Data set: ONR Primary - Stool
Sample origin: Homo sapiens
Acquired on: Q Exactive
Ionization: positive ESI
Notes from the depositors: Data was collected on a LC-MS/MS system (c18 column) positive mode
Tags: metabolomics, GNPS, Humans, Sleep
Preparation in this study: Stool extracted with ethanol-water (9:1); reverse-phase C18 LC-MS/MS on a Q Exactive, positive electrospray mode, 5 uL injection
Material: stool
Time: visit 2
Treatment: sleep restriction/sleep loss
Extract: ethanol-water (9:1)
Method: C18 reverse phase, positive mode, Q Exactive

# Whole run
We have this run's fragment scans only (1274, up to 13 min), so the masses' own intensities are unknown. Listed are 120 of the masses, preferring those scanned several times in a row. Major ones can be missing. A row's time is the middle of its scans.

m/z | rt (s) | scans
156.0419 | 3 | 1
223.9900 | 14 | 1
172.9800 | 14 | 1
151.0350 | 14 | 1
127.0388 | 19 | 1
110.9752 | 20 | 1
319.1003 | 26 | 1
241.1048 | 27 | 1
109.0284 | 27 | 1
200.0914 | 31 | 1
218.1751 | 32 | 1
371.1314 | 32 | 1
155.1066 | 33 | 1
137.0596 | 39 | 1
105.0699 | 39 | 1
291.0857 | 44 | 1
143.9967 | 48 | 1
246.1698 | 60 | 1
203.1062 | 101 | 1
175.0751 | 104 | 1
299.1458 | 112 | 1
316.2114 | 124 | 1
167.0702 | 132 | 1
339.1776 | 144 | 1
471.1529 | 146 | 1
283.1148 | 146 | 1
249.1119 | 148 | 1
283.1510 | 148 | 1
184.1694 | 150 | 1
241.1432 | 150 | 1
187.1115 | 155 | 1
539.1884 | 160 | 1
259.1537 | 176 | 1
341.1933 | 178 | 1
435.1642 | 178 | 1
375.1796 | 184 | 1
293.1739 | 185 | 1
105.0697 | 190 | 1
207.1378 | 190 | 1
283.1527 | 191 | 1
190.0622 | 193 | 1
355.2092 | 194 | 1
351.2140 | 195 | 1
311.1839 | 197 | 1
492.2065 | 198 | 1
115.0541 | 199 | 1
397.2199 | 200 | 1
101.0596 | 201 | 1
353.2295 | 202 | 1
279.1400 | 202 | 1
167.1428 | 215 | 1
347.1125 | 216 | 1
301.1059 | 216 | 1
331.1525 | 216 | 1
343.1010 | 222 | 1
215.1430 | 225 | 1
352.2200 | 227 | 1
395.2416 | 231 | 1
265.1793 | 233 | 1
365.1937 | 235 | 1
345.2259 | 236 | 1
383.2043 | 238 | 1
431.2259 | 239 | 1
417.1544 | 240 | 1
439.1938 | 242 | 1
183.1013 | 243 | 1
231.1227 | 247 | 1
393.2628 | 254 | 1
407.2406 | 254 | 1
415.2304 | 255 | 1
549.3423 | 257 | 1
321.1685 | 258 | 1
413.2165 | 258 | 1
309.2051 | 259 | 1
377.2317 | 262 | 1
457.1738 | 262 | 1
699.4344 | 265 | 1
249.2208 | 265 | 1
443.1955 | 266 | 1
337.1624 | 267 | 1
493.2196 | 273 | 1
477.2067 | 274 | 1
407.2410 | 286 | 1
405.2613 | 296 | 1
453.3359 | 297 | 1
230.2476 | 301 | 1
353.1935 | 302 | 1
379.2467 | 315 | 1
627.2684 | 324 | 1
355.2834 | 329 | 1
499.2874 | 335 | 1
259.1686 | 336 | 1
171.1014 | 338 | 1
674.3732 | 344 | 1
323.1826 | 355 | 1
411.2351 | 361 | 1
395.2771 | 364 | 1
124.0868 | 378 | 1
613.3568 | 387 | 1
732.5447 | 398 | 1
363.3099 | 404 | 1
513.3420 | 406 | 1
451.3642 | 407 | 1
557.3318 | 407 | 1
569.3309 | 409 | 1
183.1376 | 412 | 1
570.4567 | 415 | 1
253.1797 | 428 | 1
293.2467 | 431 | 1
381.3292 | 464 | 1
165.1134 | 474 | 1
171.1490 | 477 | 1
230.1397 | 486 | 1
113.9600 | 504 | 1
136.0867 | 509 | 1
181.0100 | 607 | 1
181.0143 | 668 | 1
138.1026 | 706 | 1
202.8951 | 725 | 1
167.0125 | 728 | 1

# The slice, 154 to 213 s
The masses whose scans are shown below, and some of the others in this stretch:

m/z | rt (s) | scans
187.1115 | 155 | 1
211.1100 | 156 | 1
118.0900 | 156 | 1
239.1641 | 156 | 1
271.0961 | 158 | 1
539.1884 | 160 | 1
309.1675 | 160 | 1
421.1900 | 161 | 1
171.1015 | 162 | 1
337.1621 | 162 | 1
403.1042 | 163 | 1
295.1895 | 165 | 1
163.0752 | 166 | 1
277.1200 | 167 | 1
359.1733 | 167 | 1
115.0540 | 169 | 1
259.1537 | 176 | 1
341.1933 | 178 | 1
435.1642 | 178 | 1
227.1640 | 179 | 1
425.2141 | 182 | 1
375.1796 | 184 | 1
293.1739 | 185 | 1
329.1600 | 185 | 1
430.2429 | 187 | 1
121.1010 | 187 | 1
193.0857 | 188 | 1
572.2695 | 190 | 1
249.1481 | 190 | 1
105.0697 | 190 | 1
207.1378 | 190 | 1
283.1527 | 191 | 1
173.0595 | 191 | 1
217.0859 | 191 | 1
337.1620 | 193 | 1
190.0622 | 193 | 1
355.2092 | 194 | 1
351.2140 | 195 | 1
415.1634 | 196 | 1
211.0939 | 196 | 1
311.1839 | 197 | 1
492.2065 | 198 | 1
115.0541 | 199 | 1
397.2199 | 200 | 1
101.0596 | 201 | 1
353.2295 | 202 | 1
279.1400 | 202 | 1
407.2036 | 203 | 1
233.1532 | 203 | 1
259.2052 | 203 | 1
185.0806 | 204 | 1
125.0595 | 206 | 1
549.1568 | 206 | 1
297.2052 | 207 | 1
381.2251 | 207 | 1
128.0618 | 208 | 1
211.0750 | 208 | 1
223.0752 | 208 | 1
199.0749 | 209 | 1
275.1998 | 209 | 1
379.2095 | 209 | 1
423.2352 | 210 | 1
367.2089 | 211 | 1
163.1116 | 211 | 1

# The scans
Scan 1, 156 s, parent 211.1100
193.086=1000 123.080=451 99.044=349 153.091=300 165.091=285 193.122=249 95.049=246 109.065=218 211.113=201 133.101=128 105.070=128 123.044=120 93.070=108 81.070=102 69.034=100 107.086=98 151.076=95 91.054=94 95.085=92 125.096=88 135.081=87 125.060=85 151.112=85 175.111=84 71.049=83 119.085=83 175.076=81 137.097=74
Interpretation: Low-mass fragments fit 151.076 C9H11O2+, 137.097 C9H13O+, 135.081 C9H11O+, 133.101 C10H13+, 123.080 C8H11O+, 119.085 C9H11+, 109.065 C7H9O+, 107.086 C8H11+, 105.070 C8H9+, 95.085 C7H11+, 95.049 C6H7O+, 93.070 C7H9+, 91.054 C7H7+, 81.070 C6H9+, 71.049 C4H7O+, 69.034 C4H5O+.

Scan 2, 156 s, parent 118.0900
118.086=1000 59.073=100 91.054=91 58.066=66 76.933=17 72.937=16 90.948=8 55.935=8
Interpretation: Unknown.

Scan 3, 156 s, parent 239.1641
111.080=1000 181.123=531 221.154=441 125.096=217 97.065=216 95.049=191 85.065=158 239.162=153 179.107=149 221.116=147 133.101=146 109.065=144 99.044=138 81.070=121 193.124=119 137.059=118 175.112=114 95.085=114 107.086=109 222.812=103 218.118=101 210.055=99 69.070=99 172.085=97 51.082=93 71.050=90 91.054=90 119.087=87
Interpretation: The ion is C14H23O3+.
Assigned peaks:
239.162 precursor
221.154 C14H21O2+
181.123 C11H17O2+
179.107 C11H15O2+
175.112 C12H15O+
137.059 C8H9O2+
133.101 C10H13+
125.096 C8H13O+
111.080 C7H11O+
109.065 C7H9O+
107.086 C8H11+
99.044 C5H7O2+
97.065 C6H9O+
95.085 C7H11+
95.049 C6H7O+
91.054 C7H7+
85.065 C5H9O+
81.070 C6H9+
71.050 C4H7O+
69.070 C5H9+

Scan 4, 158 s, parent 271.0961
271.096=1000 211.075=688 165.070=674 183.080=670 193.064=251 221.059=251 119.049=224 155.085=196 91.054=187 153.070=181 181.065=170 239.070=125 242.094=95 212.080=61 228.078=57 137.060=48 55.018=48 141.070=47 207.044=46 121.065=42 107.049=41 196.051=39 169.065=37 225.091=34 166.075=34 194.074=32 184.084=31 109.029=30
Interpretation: Tentatively COc1cc(C=Cc2ccc(O)c(C=O)c2)ccc1O or a related isomer (C16H14O4, [M+H]+). Class: Stilbenes.
Ranked candidates for C16H14O4 [M+H]+:
COc1cc(C=Cc2ccc(O)c(C=O)c2)ccc1O (0.12)
COc1cc(C=Cc2ccc(O)cc2)cc(C=O)c1O (in silico) (0.05)
something else (0.83)
Assigned peaks:
271.096 precursor
242.094 C15H14O3+•
239.070 C15H11O3+
225.091 C15H13O2+
221.059 C15H9O2+
211.075 C14H11O2+
193.064 C14H9O+
183.080 C13H11O+
181.065 C13H9O+
169.065 C12H9O+
165.070 C13H9+
155.085 C12H11+
153.070 C12H9+
141.070 C11H9+
137.060 C8H9O2+
121.065 C8H9O+
119.049 C8H7O+
109.029 C6H5O2+
107.049 C7H7O+
91.054 C7H7+
55.018 C3H3O+

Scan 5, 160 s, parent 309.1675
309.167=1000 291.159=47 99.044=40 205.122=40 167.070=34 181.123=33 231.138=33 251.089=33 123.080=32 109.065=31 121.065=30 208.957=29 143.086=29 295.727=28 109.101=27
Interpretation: Tentative composition C15H26NaO5+. This scan alone may not settle the call.
Assigned peaks:
309.167 precursor
251.089 C11H16NaO5+
231.138 C15H19O2+
205.122 C13H17O2+
167.070 C9H11O3+
143.086 C11H11+
123.080 C8H11O+
121.065 C8H9O+
109.101 C8H13+
109.065 C7H9O+
99.044 C5H7O2+

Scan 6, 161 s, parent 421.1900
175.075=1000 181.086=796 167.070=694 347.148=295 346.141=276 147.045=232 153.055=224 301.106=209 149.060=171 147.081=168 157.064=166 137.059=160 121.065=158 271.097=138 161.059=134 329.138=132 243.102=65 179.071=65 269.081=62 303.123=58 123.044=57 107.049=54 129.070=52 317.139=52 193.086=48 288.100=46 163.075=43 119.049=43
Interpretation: Low-mass fragments fit 167.070 C9H11O3+, 129.070 C10H9+, 123.044 C7H7O2+, 121.065 C8H9O+, 107.049 C7H7O+.

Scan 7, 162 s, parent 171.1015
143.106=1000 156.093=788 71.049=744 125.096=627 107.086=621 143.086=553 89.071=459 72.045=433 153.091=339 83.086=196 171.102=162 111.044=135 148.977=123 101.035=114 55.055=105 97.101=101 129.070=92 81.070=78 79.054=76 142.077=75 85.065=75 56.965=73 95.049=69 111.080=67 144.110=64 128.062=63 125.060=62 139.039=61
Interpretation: C9H15O3+; most likely C9H14O3 as [M+H]+. No structure assigned.
Assigned peaks:
171.102 precursor
153.091 C9H13O2+
143.106 C8H15O2+
125.096 C8H13O+
125.060 C7H9O2+
111.080 C7H11O+
111.044 C6H7O2+
107.086 C8H11+
97.101 C7H13+
95.049 C6H7O+
85.065 C5H9O+
83.086 C6H11+
81.070 C6H9+
79.054 C6H7+
71.049 C4H7O+
55.055 C4H7+

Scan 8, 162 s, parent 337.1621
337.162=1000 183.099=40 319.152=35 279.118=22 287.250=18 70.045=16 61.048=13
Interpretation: Tentative composition C16H26NaO6+.
Assigned peaks:
337.162 precursor
319.152 C16H24NaO5+
183.099 C8H16NaO3+

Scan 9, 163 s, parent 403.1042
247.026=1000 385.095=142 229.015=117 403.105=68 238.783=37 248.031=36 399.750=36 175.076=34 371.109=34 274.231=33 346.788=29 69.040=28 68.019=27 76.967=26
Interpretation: Ranked ion formulas (unconfirmed): C11H24N4O8PS+ 0.20. Mass differences fit H2O to 385.095.

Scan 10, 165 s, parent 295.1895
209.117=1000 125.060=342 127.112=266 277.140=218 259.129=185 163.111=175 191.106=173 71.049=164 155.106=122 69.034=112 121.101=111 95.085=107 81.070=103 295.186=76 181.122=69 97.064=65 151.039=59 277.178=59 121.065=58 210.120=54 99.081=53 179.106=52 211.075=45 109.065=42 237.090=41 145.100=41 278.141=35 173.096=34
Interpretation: C17H27O4+; most likely C17H26O4 as [M+H]+. No structure assigned.
Assigned peaks:
209.117 C12H17O3+
191.106 C12H15O2+
181.122 C11H17O2+
179.106 C11H15O2+
163.111 C11H15O+
155.106 C9H15O2+
151.039 C8H7O3+
145.100 C11H13+
127.112 C8H15O+
125.060 C7H9O2+
121.101 C9H13+
121.065 C8H9O+
109.065 C7H9O+
99.081 C6H11O+
97.064 C6H9O+
95.085 C7H11+
81.070 C6H9+
71.049 C4H7O+
69.034 C4H5O+

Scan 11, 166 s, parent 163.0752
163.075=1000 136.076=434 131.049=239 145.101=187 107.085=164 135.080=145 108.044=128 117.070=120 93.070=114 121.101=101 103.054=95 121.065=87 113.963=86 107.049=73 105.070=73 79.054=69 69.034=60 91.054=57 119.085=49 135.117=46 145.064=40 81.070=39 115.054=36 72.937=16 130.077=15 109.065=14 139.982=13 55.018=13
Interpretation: The ion is C10H11O2+. Possibly formed in the source.
Assigned peaks:
163.075 precursor
145.064 C10H9O+
135.080 C9H11O+
131.049 C9H7O+
121.065 C8H9O+
119.085 C9H11+
117.070 C9H9+
115.054 C9H7+
107.085 C8H11+
107.049 C7H7O+
105.070 C8H9+
103.054 C8H7+
93.070 C7H9+
91.054 C7H7+
81.070 C6H9+
79.054 C6H7+
69.034 C4H5O+

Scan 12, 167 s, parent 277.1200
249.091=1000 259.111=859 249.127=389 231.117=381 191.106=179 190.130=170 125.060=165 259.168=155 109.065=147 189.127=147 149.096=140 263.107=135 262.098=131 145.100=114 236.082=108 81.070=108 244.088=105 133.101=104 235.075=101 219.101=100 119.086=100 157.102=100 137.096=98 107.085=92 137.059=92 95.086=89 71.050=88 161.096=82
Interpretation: Low-mass fragments fit 149.096 C10H13O+, 137.096 C9H13O+, 133.101 C10H13+, 125.060 C7H9O2+, 119.086 C9H11+, 109.065 C7H9O+, 107.085 C8H11+, 95.086 C7H11+, 81.070 C6H9+, 71.050 C4H7O+.

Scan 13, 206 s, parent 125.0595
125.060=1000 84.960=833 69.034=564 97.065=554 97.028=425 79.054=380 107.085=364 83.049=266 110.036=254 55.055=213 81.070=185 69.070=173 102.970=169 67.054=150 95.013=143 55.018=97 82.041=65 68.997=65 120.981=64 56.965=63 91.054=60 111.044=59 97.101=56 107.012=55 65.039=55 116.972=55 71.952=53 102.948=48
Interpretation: C7H9O2+; most likely C7H8O2 as [M+H]+. No structure assigned.
Ranked candidates for C7H8O2 [M+H]+:
Methylhydroquinone, Cc1cc(O)ccc1O (0.05)
Gastrodigenin, OCc1ccc(O)cc1 (0.04)
3-hydroxybenzyl alcohol, OCc1cccc(O)c1 (0.04)
something else (0.87)
Assigned peaks:
125.060 precursor
111.044 C6H7O2+
110.036 C6H6O2+•
97.065 C6H9O+
97.028 C5H5O2+
95.013 C5H3O2+
83.049 C5H7O+
81.070 C6H9+
79.054 C6H7+
69.070 C5H9+
69.034 C4H5O+
68.997 C3HO2+
67.054 C5H7+
65.039 C5H5+
55.055 C4H7+
55.018 C3H3O+

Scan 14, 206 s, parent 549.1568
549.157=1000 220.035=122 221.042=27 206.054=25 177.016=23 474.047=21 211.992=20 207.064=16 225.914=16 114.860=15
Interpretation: Tentative composition C24H30NaO13+.
Ranked candidates for C24H30O13 [M+Na]+:
COc1cc(C(=O)OCC2OC(Oc3cc(OC)c(OC)c(OC)c3)C(O)C(O)C2O)cc(OC)c1O (0.07)
COc1cc(OC)c(OC2OC(COC(=O)c3cc(OC)c(O)c(OC)c3)C(O)C(O)C2O)c(OC)c1 (in silico) (0.05)
something else (0.88)
Assigned peaks:
549.157 precursor
221.042 C9H10NaO5+
220.035 C9H9NaO5+•
211.992 C6H5NaO7+•
207.064 C11H11O4+
177.016 C7H6NaO4+

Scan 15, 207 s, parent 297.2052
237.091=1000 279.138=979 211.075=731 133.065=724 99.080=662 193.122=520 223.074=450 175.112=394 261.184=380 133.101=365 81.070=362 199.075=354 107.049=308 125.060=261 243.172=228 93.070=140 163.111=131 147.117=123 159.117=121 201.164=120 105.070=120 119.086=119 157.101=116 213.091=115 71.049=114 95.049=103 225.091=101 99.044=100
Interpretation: Mass differences fit 2 H2O to 261.184. Low-mass fragments fit 163.111 C11H15O+, 147.117 C11H15+, 133.101 C10H13+, 125.060 C7H9O2+, 119.086 C9H11+, 107.049 C7H7O+, 105.070 C8H9+, 99.080 C6H11O+, 99.044 C5H7O2+, 95.049 C6H7O+, 93.070 C7H9+, 81.070 C6H9+, 71.049 C4H7O+.

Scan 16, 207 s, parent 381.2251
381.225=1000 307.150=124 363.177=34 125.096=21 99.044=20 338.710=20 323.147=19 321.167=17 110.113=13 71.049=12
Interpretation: Low-mass fragments fit 125.096 C8H13O+, 99.044 C5H7O2+, 71.049 C4H7O+.

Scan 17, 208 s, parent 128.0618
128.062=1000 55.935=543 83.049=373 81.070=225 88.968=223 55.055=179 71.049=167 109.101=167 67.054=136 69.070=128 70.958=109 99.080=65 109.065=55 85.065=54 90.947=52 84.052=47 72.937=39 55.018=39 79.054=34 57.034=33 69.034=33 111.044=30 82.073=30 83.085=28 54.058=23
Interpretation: Likely inorganic or metal-containing ion. This scan alone may not settle the call.

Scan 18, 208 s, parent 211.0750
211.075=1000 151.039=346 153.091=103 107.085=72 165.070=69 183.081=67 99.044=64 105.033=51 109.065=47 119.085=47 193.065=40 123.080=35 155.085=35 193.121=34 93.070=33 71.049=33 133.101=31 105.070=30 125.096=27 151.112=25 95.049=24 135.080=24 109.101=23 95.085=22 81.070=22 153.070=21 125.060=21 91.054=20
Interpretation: Tentative composition C14H11O2+.

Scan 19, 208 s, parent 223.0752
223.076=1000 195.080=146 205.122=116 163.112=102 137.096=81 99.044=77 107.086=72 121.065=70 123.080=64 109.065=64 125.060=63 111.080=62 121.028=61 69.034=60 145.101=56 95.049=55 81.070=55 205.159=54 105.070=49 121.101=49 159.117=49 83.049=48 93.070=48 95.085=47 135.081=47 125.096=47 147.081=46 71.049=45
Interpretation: C15H11O2+; most likely C15H10O2 as [M+H]+. No structure assigned.

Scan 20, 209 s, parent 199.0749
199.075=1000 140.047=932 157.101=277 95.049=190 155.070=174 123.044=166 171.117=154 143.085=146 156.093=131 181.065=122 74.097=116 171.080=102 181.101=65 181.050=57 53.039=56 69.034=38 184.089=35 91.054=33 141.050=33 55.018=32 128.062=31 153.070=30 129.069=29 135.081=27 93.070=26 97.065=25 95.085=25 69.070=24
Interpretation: Tentative composition C13H11O2+. The call may need more than this one scan.

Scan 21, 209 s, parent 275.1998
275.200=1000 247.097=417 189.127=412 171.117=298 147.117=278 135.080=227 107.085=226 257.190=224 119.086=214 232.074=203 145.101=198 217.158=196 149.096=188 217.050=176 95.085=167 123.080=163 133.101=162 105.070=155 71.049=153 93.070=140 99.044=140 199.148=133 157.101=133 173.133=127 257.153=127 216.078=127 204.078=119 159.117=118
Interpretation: The ion is C18H27O2+.
Assigned peaks:
275.200 precursor
257.190 C18H25O+
217.158 C15H21O+
199.148 C15H19+
189.127 C13H17O+
173.133 C13H17+
171.117 C13H15+
159.117 C12H15+
157.101 C12H13+
149.096 C10H13O+
147.117 C11H15+
145.101 C11H13+
135.080 C9H11O+
133.101 C10H13+
123.080 C8H11O+
119.086 C9H11+
107.085 C8H11+
105.070 C8H9+
99.044 C5H7O2+
95.085 C7H11+
93.070 C7H9+
71.049 C4H7O+

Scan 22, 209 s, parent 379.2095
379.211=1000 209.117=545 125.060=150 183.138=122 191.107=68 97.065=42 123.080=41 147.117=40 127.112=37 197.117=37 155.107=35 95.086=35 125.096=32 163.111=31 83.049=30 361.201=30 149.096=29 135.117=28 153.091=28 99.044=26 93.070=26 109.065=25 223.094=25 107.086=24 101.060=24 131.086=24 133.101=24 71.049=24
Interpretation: Low-mass fragments fit 163.111 C11H15O+, 155.107 C9H15O2+, 149.096 C10H13O+, 147.117 C11H15+, 135.117 C10H15+, 125.096 C8H13O+, 125.060 C7H9O2+, 123.080 C8H11O+, 97.065 C6H9O+, 95.086 C7H11+, 83.049 C5H7O+.

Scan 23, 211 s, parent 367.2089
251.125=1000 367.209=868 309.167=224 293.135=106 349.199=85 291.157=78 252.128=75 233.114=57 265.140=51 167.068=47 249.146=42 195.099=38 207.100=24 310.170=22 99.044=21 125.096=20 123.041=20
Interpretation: C18H32NaO6+; most likely C18H32O6 as [M+Na]+. No structure assigned.
Assigned peaks:
367.209 precursor
349.199 C18H30NaO5+
309.167 C15H26NaO5+
293.135 C14H22NaO5+
291.157 C15H24NaO4+
265.140 C13H22NaO4+
251.125 C12H20NaO4+
249.146 C13H22NaO3+
233.114 C12H18NaO3+
167.068 C7H12NaO3+

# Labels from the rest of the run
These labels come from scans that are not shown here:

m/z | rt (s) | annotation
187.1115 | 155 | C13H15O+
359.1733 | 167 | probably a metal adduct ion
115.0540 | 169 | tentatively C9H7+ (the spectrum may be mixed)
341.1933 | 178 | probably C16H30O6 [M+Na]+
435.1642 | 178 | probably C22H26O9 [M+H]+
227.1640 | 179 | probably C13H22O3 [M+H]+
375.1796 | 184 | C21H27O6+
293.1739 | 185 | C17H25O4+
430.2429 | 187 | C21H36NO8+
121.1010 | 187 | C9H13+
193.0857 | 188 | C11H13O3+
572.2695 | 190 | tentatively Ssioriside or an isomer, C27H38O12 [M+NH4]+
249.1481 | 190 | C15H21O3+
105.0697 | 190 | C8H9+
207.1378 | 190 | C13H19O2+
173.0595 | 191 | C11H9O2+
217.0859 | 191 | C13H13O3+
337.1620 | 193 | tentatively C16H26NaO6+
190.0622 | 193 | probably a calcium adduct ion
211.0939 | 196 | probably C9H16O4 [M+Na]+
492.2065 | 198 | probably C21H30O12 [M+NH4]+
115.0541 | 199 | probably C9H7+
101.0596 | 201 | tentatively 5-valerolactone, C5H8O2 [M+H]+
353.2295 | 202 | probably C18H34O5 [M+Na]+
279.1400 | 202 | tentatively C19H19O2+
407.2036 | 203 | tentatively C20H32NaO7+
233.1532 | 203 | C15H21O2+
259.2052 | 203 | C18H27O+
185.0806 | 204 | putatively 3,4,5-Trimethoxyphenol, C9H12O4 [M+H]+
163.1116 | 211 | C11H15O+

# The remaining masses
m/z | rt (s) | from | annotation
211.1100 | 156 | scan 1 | unknown
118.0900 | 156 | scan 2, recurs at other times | unknown (perhaps background, or a peak's tail)
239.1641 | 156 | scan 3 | C14H23O3+
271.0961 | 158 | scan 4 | tentatively COc1cc(C=Cc2ccc(O)c(C=O)c2)ccc1O or an isomer, C16H14O4 [M+H]+
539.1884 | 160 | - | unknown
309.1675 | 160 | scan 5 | tentatively C15H26NaO5+
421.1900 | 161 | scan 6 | unknown
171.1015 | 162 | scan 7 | probably C9H14O3 [M+H]+
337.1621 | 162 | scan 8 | tentatively C16H26NaO6+
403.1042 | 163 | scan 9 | unknown
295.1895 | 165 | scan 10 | probably C17H26O4 [M+H]+
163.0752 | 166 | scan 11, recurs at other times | C10H11O2+ (perhaps background, or a peak's tail)
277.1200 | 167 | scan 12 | unknown
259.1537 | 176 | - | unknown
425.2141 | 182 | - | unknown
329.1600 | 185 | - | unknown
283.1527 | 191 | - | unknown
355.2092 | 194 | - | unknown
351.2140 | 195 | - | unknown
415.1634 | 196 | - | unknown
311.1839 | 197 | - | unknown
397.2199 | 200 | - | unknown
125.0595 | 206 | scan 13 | probably C7H8O2 [M+H]+
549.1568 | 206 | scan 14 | tentatively C24H30NaO13+
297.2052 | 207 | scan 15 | unknown
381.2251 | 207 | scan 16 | unknown
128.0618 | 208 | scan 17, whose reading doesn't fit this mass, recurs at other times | unknown (perhaps background, or a peak's tail)
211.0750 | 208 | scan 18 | tentatively C14H11O2+
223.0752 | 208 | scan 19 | probably C15H10O2 [M+H]+
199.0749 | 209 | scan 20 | tentatively C13H11O2+
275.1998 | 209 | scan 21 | C18H27O2+
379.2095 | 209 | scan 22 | unknown
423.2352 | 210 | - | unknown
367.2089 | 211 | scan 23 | probably C18H32O6 [M+Na]+